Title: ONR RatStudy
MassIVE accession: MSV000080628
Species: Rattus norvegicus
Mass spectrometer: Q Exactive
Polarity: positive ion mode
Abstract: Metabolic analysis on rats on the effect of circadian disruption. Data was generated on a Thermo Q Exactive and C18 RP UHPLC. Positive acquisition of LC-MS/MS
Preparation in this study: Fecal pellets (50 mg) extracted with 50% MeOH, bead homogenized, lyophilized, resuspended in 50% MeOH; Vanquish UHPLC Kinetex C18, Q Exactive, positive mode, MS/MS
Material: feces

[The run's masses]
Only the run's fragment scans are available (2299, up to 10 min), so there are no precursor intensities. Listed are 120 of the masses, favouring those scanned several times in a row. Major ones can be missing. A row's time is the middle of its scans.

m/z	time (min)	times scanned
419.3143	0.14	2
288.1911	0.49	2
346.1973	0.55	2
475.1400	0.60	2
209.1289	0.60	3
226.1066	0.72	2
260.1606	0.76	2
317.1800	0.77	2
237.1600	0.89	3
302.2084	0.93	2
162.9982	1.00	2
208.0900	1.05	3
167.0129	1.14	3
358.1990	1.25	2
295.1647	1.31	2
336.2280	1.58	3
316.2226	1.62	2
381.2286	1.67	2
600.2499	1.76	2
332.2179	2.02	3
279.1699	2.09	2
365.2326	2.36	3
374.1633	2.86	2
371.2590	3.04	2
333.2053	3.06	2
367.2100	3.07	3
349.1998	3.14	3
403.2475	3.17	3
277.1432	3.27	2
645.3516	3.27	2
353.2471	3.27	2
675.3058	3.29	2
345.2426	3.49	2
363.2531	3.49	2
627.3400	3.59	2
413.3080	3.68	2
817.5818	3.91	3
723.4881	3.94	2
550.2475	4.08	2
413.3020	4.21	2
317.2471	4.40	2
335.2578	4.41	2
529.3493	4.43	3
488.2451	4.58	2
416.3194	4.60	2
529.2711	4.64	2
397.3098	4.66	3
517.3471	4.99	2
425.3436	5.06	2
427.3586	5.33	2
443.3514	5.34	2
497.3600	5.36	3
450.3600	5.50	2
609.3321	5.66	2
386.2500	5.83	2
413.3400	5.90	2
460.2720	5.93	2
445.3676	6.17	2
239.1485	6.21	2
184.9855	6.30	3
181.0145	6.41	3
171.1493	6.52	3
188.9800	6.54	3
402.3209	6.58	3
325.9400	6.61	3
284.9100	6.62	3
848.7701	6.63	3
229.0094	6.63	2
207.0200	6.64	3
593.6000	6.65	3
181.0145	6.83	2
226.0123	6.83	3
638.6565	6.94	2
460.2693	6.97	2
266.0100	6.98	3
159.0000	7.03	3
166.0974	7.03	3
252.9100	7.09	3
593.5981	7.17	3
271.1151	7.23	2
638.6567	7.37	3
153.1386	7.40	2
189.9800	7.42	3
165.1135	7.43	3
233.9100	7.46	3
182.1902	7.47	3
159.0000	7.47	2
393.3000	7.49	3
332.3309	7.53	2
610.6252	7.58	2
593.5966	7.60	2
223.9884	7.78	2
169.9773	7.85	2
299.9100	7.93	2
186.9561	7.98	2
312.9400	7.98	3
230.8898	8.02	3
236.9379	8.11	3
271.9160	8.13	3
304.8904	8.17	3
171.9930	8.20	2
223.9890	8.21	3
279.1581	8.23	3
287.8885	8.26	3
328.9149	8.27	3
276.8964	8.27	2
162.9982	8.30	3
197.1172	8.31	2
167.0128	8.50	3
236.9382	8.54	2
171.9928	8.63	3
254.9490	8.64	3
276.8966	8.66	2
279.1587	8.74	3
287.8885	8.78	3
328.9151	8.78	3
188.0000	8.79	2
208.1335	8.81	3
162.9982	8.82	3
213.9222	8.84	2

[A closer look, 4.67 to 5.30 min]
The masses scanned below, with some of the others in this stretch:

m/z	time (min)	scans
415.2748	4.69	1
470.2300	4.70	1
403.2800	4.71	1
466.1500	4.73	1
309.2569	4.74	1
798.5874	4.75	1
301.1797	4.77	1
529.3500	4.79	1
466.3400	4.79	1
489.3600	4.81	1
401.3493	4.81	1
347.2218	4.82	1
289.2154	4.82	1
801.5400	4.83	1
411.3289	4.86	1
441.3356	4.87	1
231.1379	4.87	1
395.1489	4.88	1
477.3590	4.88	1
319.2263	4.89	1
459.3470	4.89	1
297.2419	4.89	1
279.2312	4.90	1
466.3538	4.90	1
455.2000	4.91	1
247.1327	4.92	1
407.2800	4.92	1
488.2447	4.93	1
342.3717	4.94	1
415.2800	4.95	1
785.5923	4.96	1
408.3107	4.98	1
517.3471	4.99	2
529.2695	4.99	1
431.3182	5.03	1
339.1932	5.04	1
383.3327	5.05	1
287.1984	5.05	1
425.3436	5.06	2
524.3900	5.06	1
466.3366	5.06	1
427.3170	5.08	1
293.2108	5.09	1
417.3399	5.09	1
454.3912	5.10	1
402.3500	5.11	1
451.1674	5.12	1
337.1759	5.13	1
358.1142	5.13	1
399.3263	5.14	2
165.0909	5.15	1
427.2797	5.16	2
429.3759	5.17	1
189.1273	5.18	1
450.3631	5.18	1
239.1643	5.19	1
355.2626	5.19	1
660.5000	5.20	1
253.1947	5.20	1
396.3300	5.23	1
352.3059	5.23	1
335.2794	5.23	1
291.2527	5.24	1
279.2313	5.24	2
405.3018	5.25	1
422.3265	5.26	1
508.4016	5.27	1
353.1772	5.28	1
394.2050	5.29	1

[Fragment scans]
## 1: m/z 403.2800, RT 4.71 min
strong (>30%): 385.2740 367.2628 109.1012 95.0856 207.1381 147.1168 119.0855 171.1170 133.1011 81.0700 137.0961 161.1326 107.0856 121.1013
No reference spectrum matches. No confident formula. By mass alone: 171.1170 C13H15+, 161.1326 C12H17+, 147.1168 C11H15+, 133.1011 C10H13+, 121.1013 C9H13+, 119.0855 C9H11+, 109.1012 C8H13+, 107.0856 C8H11+, 95.0856 C7H11+, 81.0700 C6H9+.

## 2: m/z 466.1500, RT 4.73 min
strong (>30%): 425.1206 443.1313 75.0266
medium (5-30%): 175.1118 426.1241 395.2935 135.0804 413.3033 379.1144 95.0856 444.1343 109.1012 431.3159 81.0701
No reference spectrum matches. No confident formula. By mass alone: 109.1012 C8H13+, 95.0856 C7H11+, 81.0701 C6H9+.

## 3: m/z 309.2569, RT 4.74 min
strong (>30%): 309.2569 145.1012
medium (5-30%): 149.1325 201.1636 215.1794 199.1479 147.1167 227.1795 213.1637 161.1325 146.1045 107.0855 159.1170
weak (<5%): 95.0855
Composition C23H33+; not identified further. May be an in-source fragment.
Peaks: 95.0855 C7H11+; 107.0855 C8H11+; 145.1012 C11H13+; 147.1167 C11H15+; 149.1325 C11H17+; 159.1170 C12H15+; 161.1325 C12H17+; 199.1479 C15H19+; 201.1636 C15H21+; 213.1637 C16H21+ (loss of C7H12); 215.1794 C16H23+ (loss of C7H10); 227.1795 C17H23+ (loss of C6H10); 309.2569 precursor

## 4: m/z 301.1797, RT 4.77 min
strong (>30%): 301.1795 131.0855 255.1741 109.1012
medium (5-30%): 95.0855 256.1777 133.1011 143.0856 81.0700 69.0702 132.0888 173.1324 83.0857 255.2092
Likely formula C19H24O3 ([M+H]+, ion C19H25O3+).
Peaks: 69.0702 C5H9+; 81.0700 C6H9+; 83.0857 C6H11+; 95.0855 C7H11+; 109.1012 C8H13+; 131.0855 C10H11+; 133.1011 C10H13+; 143.0856 C11H11+; 173.1324 C13H17+; 255.1741 C18H23O+ (loss of CH2O2); 301.1795 precursor
Ranked candidates for C19H24O3 [M+H]+: Angustanoic acid G, CC(=O)c1ccc2c(c1)CCC1C(C)(C(=O)O)CCCC21C (0.49); none of these (0.51)

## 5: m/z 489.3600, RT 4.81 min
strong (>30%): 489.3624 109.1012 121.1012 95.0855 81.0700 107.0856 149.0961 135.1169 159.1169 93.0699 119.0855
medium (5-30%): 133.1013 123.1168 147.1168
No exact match. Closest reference: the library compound, CC(C(O)C=CC(C)(C)O)C1CCC2(C)C3C(=O)C=C4C(CCC(O)C4(C)C)C3(C)CCC12C ([M+H]+ 473.3625), shifted by +15.9949 (+O). Ion C30H49O5+, neutral C30H48O5. The formula is firmer than the structure.
Peaks: 81.0700 C6H9+; 93.0699 C7H9+; 95.0855 C7H11+; 107.0856 C8H11+; 109.1012 C8H13+; 119.0855 C9H11+; 121.1012 C9H13+; 123.1168 C9H15+; 133.1013 C10H13+; 135.1169 C10H15+; 147.1168 C11H15+; 149.0961 C10H13O+; 159.1169 C12H15+; 489.3624 precursor

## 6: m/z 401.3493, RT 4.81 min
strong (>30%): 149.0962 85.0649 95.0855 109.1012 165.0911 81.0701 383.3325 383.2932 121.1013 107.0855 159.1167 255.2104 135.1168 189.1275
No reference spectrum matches. No confident formula. By mass alone: 159.1167 C12H15+, 135.1168 C10H15+, 121.1013 C9H13+, 109.1012 C8H13+, 107.0855 C8H11+, 95.0855 C7H11+, 81.0701 C6H9+.

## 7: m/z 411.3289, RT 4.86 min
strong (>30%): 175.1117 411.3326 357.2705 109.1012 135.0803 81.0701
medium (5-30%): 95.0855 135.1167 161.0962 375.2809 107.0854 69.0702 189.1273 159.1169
Composition C28H43O2+; not identified further.
Peaks: 69.0702 C5H9+; 81.0701 C6H9+; 95.0855 C7H11+; 107.0854 C8H11+; 109.1012 C8H13+; 135.0803 C9H11O+; 135.1167 C10H15+; 159.1169 C12H15+; 161.0962 C11H13O+; 175.1117 C12H15O+; 189.1273 C13H17O+
Ranked candidates for C28H42O2 [M+H]+: beta-Tocotrienol, CC(C)=CCCC(C)=CCCC(C)=CCCC1(C)CCc2c(C)c(O)cc(C)c2O1 (0.08); gamma-Tocotrienol, CC(C)=CCCC(C)=CCCC(C)=CCCC1(C)CCc2cc(O)c(C)c(C)c2O1 (0.07); calicoferol D, CC(=CCC(C)C)C(C)C1CCC2C(CCc3cc(O)ccc3C)C(=O)CCC12C (0.04); none of these (0.81)

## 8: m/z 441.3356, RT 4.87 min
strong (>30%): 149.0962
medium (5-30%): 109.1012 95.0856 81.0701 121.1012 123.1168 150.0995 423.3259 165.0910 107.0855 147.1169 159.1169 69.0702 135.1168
Level 3: related to the [M+H-H2O]+ ion of Trametenolic acid, CC(C)=CCCC(C(=O)O)C1CCC2(C)C3=C(CCC12C)C1(C)CCC(O)C(C)(C)C1CC3, with +O -CH2 (+1.9793 Da). Ion formula C29H45O3+. The formula is firmer than the structure.
Peaks: 69.0702 C5H9+; 81.0701 C6H9+; 95.0856 C7H11+; 107.0855 C8H11+; 109.1012 C8H13+; 121.1012 C9H13+; 123.1168 C9H15+; 135.1168 C10H15+; 147.1169 C11H15+; 149.0962 C10H13O+; 159.1169 C12H15+

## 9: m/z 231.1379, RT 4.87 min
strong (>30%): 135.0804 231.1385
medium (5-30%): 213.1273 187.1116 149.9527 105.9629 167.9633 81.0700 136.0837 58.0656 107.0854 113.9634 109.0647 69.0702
Composition C15H19O2+; not identified further.
Peaks: 69.0702 C5H9+; 81.0700 C6H9+; 107.0854 C8H11+; 109.0647 C7H9O+; 135.0804 C9H11O+ (loss of C6H8O); 187.1116 C13H15O+ (loss of C2H4O); 213.1273 C15H17O+ (loss of H2O); 231.1385 precursor
Ranked candidates for C15H20O3 [M+H-H2O]+: Cc1ccc2c(c1C)OC(C)(CCC(=O)O)CC2 (0.15); none of these (0.85)

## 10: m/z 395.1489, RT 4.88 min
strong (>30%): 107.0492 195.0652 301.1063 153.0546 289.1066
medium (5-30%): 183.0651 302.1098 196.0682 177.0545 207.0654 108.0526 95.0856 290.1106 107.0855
Likely formula C23H22O6 ([M+H]+, ion C23H23O6+). Likely class: Diarylheptanoids.
Peaks: 95.0856 C7H11+; 107.0492 C7H7O+; 107.0855 C8H11+; 153.0546 C8H9O3+; 177.0545 C10H9O3+; 183.0651 C9H11O4+; 195.0652 C10H11O4+; 207.0654 C11H11O4+; 289.1066 C16H17O5+; 301.1063 C17H17O5+ (loss of C6H6O)
Ranked candidates for C23H22O6 [M+H]+: COc1cc(O)c(Cc2ccccc2O)c(O)c1C(=O)CCc1ccc(O)cc1 (0.47); none of these (0.53)

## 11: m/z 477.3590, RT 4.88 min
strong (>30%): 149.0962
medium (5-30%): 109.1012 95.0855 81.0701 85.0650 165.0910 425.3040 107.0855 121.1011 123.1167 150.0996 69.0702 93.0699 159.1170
Tentative composition C29H49O5+. Another ion of the same compound would help confirm this.
Peaks: 69.0702 C5H9+; 81.0701 C6H9+; 85.0650 C5H9O+; 93.0699 C7H9+; 95.0855 C7H11+; 107.0855 C8H11+; 109.1012 C8H13+; 121.1011 C9H13+; 123.1167 C9H15+; 149.0962 C10H13O+; 159.1170 C12H15+; 165.0910 C10H13O2+; 425.3040 C28H41O3+

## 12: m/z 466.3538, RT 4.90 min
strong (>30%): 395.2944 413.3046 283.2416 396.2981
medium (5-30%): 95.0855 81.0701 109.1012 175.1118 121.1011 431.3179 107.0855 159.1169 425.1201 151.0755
Likely formula C27H44O5 ([M+NH4]+, ion C27H48NO5+).
Peaks: 81.0701 C6H9+; 95.0855 C7H11+; 107.0855 C8H11+; 109.1012 C8H13+; 121.1011 C9H13+; 151.0755 C9H11O2+; 159.1169 C12H15+; 175.1118 C12H15O+; 395.2944 C27H39O2+; 413.3046 C27H41O3+ (loss of 2 H2O + NH3); 431.3179 C27H43O4+ (loss of H2O + NH3)
Ranked candidates for C27H44O5 [M+NH4]+: CC(=CCCC(C)C1CCC2C3C(O)CC4CC(O)CCC4(C)C3CC(O)C12C)C(=O)O (0.31); C=CCC1C(O)C2C(CC(O)C3(C)C(C(C)CCC(=O)O)CCC23)C2(C)CCC(O)CC12 (0.07); none of these (0.62)

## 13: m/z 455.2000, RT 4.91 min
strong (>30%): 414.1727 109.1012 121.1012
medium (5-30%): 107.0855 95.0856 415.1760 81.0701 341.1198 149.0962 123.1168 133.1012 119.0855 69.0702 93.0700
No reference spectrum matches. Ranked ion formulas (unconfirmed): C25H31N2O4S+, score 0.12. By mass alone: 133.1012 C10H13+, 123.1168 C9H15+, 121.1012 C9H13+, 119.0855 C9H11+, 109.1012 C8H13+, 107.0855 C8H11+, 95.0856 C7H11+, 93.0700 C7H9+, 81.0701 C6H9+, 69.0702 C5H9+.

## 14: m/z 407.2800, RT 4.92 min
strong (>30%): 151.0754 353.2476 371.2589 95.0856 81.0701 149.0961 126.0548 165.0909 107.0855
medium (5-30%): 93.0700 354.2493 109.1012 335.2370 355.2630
Likely formula C24H38O5 ([M+H]+, ion C24H39O5+).
Peaks: 81.0701 C6H9+; 93.0700 C7H9+; 95.0856 C7H11+; 107.0855 C8H11+; 109.1012 C8H13+; 149.0961 C10H13O+; 151.0754 C9H11O2+; 165.0909 C10H13O2+; 335.2370 C24H31O+; 353.2476 C24H33O2+ (loss of 3 H2O); 371.2589 C24H35O3+ (loss of 2 H2O)

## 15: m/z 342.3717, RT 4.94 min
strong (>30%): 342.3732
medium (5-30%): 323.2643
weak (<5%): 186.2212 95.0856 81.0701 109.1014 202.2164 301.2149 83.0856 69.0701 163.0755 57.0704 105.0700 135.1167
Tentative composition C22H48NO+.

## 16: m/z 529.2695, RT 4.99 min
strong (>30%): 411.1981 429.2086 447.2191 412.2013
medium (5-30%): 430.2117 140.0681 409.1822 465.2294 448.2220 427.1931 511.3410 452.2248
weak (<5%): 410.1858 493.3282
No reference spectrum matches. Ranked ion formulas (unconfirmed): C32H37N2O5+, score 0.10.

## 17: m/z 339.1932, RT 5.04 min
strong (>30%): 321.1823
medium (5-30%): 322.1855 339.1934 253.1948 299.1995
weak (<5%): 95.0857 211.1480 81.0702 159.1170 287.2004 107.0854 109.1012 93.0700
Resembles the [M+Na]+ spectrum of 9-hydroxy-7-(2-hydroxypropan-2-yl)-1,4a-dimethyl-2,3,4,9,10,10a-hexahydrophenanthrene-1-carboxylic acid (CC(C)(O)c1ccc2c(c1)C(O)CC1C(C)(C(=O)O)CCCC21C, m/z 355.1880); the precursor differs by -O. Formula C20H28O3, [M+Na]+. The formula is firmer than the structure.
Peaks: 81.0702 C6H9+; 93.0700 C7H9+; 95.0857 C7H11+; 107.0854 C8H11+; 109.1012 C8H13+; 159.1170 C12H15+; 287.2004 C19H27O2+ (loss of CHNaO); 321.1823 C20H26NaO2+ (loss of H2O); 339.1934 precursor

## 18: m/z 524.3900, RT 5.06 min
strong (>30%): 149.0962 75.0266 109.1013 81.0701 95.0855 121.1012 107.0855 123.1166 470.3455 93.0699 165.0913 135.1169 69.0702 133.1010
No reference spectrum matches. No confident formula. By mass alone: 135.1169 C10H15+, 133.1010 C10H13+, 123.1166 C9H15+, 121.1012 C9H13+, 109.1013 C8H13+, 107.0855 C8H11+, 95.0855 C7H11+, 93.0699 C7H9+, 81.0701 C6H9+, 69.0702 C5H9+.

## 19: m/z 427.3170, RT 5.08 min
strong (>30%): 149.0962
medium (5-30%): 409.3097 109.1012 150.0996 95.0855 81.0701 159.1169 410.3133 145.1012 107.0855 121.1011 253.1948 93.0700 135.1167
Composition C28H43O3+; not identified further.
Peaks: 81.0701 C6H9+; 93.0700 C7H9+; 95.0855 C7H11+; 107.0855 C8H11+; 109.1012 C8H13+; 121.1011 C9H13+; 135.1167 C10H15+; 145.1012 C11H13+; 149.0962 C10H13O+; 159.1169 C12H15+; 253.1948 C19H25+; 409.3097 C28H41O2+ (loss of H2O)

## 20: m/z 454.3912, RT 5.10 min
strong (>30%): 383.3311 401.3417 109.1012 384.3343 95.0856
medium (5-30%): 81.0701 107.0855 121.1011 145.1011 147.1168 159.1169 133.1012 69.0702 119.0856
[M+NH4]+ of C27H48O4: 5beta-cholestane-3alpha,7alpha,12alpha,26-tetrol, CC(CO)CCCC(C)C1CCC2C3C(O)CC4CC(O)CCC4(C)C3CC(O)C12C, or an isomer much like it. Likely class: Steroids and steroid derivatives.
Peaks: 69.0702 C5H9+; 81.0701 C6H9+; 95.0856 C7H11+; 107.0855 C8H11+; 109.1012 C8H13+; 119.0856 C9H11+; 121.1011 C9H13+; 133.1012 C10H13+; 145.1011 C11H13+; 147.1168 C11H15+; 159.1169 C12H15+; 383.3311 C27H43O+; 401.3417 C27H45O2+ (loss of 2 H2O + NH3)
Ranked candidates for C27H48O4 [M+NH4]+: 5beta-cholestane-3alpha,7alpha,12alpha,26-tetrol, CC(CO)CCCC(C)C1CCC2C3C(O)CC4CC(O)CCC4(C)C3CC(O)C12C (0.41); 5beta-Cholestane-3alpha,7alpha,12alpha,23-tetrol, CC(C)CC(O)CC(C)C1CCC2C3C(O)CC4CC(O)CCC4(C)C3CC(O)C12C (0.05); Cholestane-3,7,12,25-tetrol, CC(CCCC(C)(C)O)C1CCC2C3C(O)CC4CC(O)CCC4(C)C3CC(O)C12C (0.04); 5alpha-Cholestane-3alpha,7alpha,16alpha,26-tetrol, CC(CO)CCCC(C)C1C(O)CC2C3C(O)CC4CC(O)CCC4(C)C3CCC21C (0.04); 5beta-cholestane-3alpha,7alpha,12alpha,24-tetrol, CC(C)C(O)CCC(C)C1CCC2C3C(O)CC4CC(O)CCC4(C)C3CC(O)C12C (0.03); none of these (0.43)

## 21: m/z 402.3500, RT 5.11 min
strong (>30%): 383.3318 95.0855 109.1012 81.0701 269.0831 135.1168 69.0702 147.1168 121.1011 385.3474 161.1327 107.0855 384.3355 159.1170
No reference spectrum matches. Ranked ion formulas (unconfirmed): C25H44N3O+, score 0.45. By mass alone: 161.1327 C12H17+, 159.1170 C12H15+, 147.1168 C11H15+, 135.1168 C10H15+, 121.1011 C9H13+, 109.1012 C8H13+, 107.0855 C8H11+, 95.0855 C7H11+, 81.0701 C6H9+, 69.0702 C5H9+.

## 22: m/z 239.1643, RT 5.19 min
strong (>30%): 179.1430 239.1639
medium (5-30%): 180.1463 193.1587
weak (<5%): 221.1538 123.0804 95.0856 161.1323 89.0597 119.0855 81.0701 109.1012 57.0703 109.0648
Composition C14H23O3+; not identified further.
Peaks: 123.0804 C8H11O+; 179.1430 C12H19O+ (loss of C2H4O2); 193.1587 C13H21O+ (loss of CH2O2); 221.1538 C14H21O2+ (loss of H2O); 239.1639 precursor

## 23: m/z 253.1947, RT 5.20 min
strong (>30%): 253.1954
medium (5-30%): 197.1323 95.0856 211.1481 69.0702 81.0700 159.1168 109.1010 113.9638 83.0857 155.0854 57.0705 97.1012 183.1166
Composition C19H25+; not identified further.
Peaks: 57.0705 C4H9+; 69.0702 C5H9+; 81.0700 C6H9+; 83.0857 C6H11+; 95.0856 C7H11+; 97.1012 C7H13+; 109.1010 C8H13+; 155.0854 C12H11+ (loss of C7H14); 159.1168 C12H15+ (loss of C7H10); 183.1166 C14H15+ (loss of C5H10); 197.1323 C15H17+ (loss of C4H8); 211.1481 C16H19+ (loss of C3H6); 253.1954 precursor

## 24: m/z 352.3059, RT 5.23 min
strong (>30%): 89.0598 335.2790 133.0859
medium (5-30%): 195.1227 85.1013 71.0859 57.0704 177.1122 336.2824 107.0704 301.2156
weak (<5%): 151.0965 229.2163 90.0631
Likely formula C18H38O5 ([M+NH4]+, ion C18H42NO5+). Likely class: Organooxygen compounds.
Peaks: 57.0704 C4H9+; 71.0859 C5H11+; 85.1013 C6H13+; 107.0704 C4H11O3+; 151.0965 C6H15O4+; 195.1227 C8H19O5+; 335.2790 C18H39O5+ (loss of NH3)
Ranked candidates for C18H38O5 [M+NH4]+: 2-[2-[2-(2-decoxyethoxy)ethoxy]ethoxy]ethanol, CCCCCCCCCCOCCOCCOCCOCCO (0.37); 2-[2-[2-[2-(8-methylnonoxy)ethoxy]ethoxy]ethoxy]ethanol, CC(C)CCCCCCCOCCOCCOCCOCCO (0.05); none of these (0.58)

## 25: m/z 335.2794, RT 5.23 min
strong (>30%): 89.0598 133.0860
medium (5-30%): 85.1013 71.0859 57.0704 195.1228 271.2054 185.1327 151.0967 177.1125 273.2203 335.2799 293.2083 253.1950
Comes out with scan 24, and the two masses fit one molecule, C18H38O5, as [M+NH4]+ there and [M+H]+ here. Tentatively 2-[2-[2-(2-decoxyethoxy)ethoxy]ethoxy]ethanol, CCCCCCCCCCOCCOCCOCCOCCO or a related isomer (C18H38O5, [M+H]+). Likely class: Organooxygen compounds.
Peaks: 57.0704 C4H9+; 71.0859 C5H11+; 85.1013 C6H13+; 151.0967 C6H15O4+; 195.1228 C8H19O5+; 335.2799 precursor

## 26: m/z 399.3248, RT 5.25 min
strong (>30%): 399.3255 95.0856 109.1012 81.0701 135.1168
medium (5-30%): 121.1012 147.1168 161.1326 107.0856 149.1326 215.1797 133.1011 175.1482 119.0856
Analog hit: ChenoDeoxyCholic acid | CC(CCC(=O)O)C1CCC2C3C(O)CC4CC(O)CCC4(C)C3CCC12C | [M+H-2H2O]+ | delta +42.0470 | +C3H6. Ion formula C27H43O2+.
Peaks: 81.0701 C6H9+; 95.0856 C7H11+; 107.0856 C8H11+; 109.1012 C8H13+; 119.0856 C9H11+; 121.1012 C9H13+; 133.1011 C10H13+; 135.1168 C10H15+; 147.1168 C11H15+; 149.1326 C11H17+; 161.1326 C12H17+; 175.1482 C13H19+; 215.1797 C16H23+; 399.3255 precursor

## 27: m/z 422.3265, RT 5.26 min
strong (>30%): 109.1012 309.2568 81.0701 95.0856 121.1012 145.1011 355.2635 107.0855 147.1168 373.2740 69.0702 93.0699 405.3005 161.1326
Likely methyl (3alpha)-3-hydroxy-12-oxocholan-24-oate, COC(=O)CCC(C)C1CCC2C3CCC4CC(O)CCC4(C)C3CC(=O)C12C or a close isomer (C25H40O4, [M+NH4]+). Likely class: Steroids and steroid derivatives. A better scan would help confirm this.
Peaks: 69.0702 C5H9+; 81.0701 C6H9+; 93.0699 C7H9+; 95.0856 C7H11+; 107.0855 C8H11+; 109.1012 C8H13+; 121.1012 C9H13+; 145.1011 C11H13+; 147.1168 C11H15+; 161.1326 C12H17+; 309.2568 C23H33+; 355.2635 C24H35O2+; 373.2740 C24H37O3+; 405.3005 C25H41O4+ (loss of NH3)
Ranked candidates for C25H40O4 [M+NH4]+: methyl (3alpha)-3-hydroxy-12-oxocholan-24-oate, COC(=O)CCC(C)C1CCC2C3CCC4CC(O)CCC4(C)C3CC(=O)C12C (0.18); COC1CCC2(C)C(CCC3C2CC(=O)C2(C)C(C(C)CCC(=O)O)CCC32)C1 (0.11); none of these (0.71)

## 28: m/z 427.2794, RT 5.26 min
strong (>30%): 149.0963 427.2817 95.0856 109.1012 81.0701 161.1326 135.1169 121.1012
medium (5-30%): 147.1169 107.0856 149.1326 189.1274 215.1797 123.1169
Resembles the [M+Na]+ spectrum of 3Beta-Hydroxy-23,24-Bisnorchol-5-Enic Acid (CC(C(=O)O)C1CCC2C3CC=C4CC(O)CCC4(C)C3CCC12C, m/z 369.2400); the precursor differs by +C3H6O. That gives C25H40O4 ([M+Na]+). Treat the relationship as a lead only.
Peaks: 81.0701 C6H9+; 95.0856 C7H11+; 107.0856 C8H11+; 109.1012 C8H13+; 121.1012 C9H13+; 123.1169 C9H15+; 135.1169 C10H15+; 147.1169 C11H15+; 149.0963 C10H13O+; 149.1326 C11H17+; 161.1326 C12H17+; 189.1274 C13H17O+; 215.1797 C16H23+; 427.2817 precursor

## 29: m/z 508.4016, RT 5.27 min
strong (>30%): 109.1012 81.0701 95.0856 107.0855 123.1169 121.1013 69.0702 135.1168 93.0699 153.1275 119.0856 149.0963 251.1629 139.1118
Likely formula C30H50O5 ([M+NH4]+, ion C30H54NO5+).
Peaks: 69.0702 C5H9+; 81.0701 C6H9+; 93.0699 C7H9+; 95.0856 C7H11+; 107.0855 C8H11+; 109.1012 C8H13+; 119.0856 C9H11+; 121.1013 C9H13+; 123.1169 C9H15+; 135.1168 C10H15+; 139.1118 C9H15O+; 149.0963 C10H13O+; 153.1275 C10H17O+; 251.1629 C15H23O3+
Ranked candidates for C30H50O5 [M+NH4]+: C=C(C)C1CCC2(C)C(CCC3C(C4(C)CCC(O)(C(C)(C)O)O4)CCC32C)C1(C)CCC(=O)O (0.11); C=C(C)C(CCC(C)(O)C1CCC2(C)C1CCC1C(C)(CCC(=O)O)C(C(=C)C)CCC12C)OO (0.08); none of these (0.81)

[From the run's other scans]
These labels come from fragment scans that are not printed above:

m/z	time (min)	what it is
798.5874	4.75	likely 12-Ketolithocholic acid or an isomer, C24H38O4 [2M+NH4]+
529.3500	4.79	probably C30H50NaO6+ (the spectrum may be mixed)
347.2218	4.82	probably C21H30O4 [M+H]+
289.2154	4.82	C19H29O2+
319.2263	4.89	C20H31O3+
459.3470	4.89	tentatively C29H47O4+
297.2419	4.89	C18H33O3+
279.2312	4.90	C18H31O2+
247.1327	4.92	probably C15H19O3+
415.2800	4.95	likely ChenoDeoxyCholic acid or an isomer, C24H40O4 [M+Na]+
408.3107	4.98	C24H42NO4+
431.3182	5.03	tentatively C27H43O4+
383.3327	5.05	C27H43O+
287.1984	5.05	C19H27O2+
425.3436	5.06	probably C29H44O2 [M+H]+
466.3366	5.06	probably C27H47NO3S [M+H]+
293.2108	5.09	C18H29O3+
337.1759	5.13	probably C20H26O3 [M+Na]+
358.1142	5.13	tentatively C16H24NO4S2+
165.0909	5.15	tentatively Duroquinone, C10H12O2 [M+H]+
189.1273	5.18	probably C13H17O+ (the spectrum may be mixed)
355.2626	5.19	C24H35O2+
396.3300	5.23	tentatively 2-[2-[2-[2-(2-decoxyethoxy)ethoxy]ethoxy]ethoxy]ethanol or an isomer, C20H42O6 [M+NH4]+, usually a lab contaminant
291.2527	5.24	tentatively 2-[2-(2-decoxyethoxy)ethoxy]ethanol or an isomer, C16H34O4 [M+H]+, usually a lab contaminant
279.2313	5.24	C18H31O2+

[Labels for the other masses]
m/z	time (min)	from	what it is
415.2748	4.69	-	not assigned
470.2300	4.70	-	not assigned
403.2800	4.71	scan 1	not assigned
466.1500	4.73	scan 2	not assigned
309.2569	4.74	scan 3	probably C23H33+
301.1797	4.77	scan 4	probably C19H24O3 [M+H]+
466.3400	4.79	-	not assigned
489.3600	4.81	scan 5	probably C30H48O5 [M+H]+
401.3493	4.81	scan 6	not assigned
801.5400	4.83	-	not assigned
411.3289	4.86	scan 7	C28H43O2+
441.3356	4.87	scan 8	C29H45O3+
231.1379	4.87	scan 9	C15H19O2+
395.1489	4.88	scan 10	probably C23H22O6 [M+H]+
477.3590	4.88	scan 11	tentatively C29H49O5+
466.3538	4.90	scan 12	probably C27H44O5 [M+NH4]+
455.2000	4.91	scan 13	not assigned
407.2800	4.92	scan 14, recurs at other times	probably C24H38O5 [M+H]+ (perhaps background, or a peak's tail)
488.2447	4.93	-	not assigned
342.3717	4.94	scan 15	tentatively C22H48NO+
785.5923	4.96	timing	probably [2M+H]+ of the molecule that gives 415.2800 (likely ChenoDeoxyCholic acid or an isomer)
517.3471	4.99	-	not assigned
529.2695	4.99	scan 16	not assigned
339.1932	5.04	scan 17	probably C20H28O3 [M+Na]+
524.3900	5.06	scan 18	not assigned
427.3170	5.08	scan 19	C28H43O3+
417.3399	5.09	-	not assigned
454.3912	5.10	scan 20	5beta-cholestane-3alpha,7alpha,12alpha,26-tetrol or an isomer, C27H48O4 [M+NH4]+
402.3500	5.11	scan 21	not assigned
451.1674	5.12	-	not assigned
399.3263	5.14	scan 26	C27H43O2+
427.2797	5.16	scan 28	probably C25H40O4 [M+Na]+
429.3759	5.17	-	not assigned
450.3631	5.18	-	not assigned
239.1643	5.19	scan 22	C14H23O3+
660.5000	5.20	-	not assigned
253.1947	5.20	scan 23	C19H25+
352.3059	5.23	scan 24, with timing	probably [M+NH4]+ of the molecule that gives 335.2794 (C18H38O5), usually a lab contaminant
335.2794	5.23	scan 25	tentatively 2-[2-[2-(2-decoxyethoxy)ethoxy]ethoxy]ethanol or an isomer, C18H38O5 [M+H]+, usually a lab contaminant
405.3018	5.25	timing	probably [M+H]+ of the molecule that gives 422.3265 (C25H40O4)
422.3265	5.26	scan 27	likely methyl (3alpha)-3-hydroxy-12-oxocholan-24-oate or an isomer, C25H40O4 [M+NH4]+
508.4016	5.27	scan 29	probably C30H50O5 [M+NH4]+
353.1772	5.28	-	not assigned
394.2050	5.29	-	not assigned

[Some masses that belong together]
- At 4.95 min, 2 masses probably come from one molecule, likely ChenoDeoxyCholic acid or an isomer (C24H40O4): 415.2800 [M+Na]+ and 785.5923 [2M+H]+.
- At 5.23 min, 2 masses probably come from one molecule, tentatively 2-[2-[2-(2-decoxyethoxy)ethoxy]ethoxy]ethanol or an isomer (C18H38O5), usually a lab contaminant: 335.2794 [M+H]+ and 352.3059 [M+NH4]+.
- At 5.26 min, 2 masses probably come from one molecule, likely methyl (3alpha)-3-hydroxy-12-oxocholan-24-oate or an isomer (C25H40O4): 422.3265 [M+NH4]+ and 405.3018 [M+H]+.